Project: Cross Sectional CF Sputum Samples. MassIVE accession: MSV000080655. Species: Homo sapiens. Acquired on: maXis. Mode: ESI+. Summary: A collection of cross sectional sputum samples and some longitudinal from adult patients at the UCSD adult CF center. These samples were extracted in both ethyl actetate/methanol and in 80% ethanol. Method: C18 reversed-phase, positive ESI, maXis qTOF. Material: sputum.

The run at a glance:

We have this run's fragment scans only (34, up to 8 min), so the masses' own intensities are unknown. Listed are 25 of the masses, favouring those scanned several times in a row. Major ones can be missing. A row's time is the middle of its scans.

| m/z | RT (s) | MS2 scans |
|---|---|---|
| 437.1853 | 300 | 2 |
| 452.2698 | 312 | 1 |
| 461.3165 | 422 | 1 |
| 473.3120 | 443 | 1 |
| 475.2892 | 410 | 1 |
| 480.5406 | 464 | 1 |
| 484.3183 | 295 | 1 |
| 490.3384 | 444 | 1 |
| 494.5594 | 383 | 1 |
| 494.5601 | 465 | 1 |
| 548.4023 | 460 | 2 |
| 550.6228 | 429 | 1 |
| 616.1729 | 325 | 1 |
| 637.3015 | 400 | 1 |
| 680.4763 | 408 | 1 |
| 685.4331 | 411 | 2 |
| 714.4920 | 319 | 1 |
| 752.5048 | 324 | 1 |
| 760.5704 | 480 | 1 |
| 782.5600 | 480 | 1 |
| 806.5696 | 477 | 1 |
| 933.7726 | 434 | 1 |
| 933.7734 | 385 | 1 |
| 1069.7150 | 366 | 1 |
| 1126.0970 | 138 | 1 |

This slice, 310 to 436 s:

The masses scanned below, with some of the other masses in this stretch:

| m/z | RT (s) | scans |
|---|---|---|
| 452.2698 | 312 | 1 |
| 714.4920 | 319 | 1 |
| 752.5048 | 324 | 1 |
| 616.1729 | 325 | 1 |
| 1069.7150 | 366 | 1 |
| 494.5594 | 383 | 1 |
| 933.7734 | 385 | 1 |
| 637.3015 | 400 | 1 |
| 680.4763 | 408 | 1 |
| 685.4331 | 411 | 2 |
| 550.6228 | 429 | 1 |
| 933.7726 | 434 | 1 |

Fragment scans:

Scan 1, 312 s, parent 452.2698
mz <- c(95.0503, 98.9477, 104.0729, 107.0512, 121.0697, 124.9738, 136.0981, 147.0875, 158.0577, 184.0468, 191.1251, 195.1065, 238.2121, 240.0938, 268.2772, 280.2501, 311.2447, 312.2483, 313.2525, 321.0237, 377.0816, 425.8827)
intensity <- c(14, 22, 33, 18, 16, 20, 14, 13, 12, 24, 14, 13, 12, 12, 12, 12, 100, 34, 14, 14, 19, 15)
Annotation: No annotation.

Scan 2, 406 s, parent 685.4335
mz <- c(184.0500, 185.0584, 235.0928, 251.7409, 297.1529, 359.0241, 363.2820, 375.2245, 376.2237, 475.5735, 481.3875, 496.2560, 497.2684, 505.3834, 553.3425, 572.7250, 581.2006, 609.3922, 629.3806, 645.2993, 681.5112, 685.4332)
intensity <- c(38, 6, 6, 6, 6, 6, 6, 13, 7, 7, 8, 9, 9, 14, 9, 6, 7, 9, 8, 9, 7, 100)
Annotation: Tentative composition C42H63NaO4P+. This ion alone may not settle the call.

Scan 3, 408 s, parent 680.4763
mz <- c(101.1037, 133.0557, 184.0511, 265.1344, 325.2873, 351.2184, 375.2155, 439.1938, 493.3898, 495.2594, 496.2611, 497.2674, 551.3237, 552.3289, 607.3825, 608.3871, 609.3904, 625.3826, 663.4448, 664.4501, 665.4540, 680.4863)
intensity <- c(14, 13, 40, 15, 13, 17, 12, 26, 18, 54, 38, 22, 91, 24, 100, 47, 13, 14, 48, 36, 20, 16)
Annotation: Tentative composition C42H67NO4P+. A better scan would help confirm this.

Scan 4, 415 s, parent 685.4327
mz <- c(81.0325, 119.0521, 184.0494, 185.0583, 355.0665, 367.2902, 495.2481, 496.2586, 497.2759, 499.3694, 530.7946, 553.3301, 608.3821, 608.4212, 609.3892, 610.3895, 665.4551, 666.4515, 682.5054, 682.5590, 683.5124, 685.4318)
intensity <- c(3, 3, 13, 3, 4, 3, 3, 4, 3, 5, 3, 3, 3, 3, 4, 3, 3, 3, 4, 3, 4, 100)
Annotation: Tentative composition C42H63NaO4P+. This ion alone may not settle the call.

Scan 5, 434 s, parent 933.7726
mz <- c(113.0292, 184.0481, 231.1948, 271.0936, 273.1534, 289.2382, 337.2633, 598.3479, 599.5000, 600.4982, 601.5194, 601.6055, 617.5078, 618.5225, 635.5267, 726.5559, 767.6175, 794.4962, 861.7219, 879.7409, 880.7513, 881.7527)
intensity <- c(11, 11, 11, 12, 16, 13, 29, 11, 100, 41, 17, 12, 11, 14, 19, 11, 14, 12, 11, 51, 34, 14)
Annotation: Tentative composition C57H105O9+.
Peak assignments:
231.1948 C13H27O3+
289.2382 C16H33O4+
599.5000 C39H67O4+
601.5194 C39H69O4+
618.5225 C39H70O5+•
635.5267 C39H71O6+
861.7219 C53H97O8+ (loss of C4H8O)
879.7409 C57H99O6+ (loss of 3 H2O)
880.7513 C57H100O6+•

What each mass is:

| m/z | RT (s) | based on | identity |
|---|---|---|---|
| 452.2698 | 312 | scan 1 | unknown |
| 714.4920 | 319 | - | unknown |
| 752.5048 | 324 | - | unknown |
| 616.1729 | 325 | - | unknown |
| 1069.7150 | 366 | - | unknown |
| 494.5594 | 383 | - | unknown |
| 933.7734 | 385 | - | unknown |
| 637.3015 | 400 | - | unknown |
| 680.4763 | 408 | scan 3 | tentatively C42H67NO4P+ |
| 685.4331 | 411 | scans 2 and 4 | tentatively C42H63NaO4P+ |
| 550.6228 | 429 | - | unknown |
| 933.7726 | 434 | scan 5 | tentatively C57H105O9+ |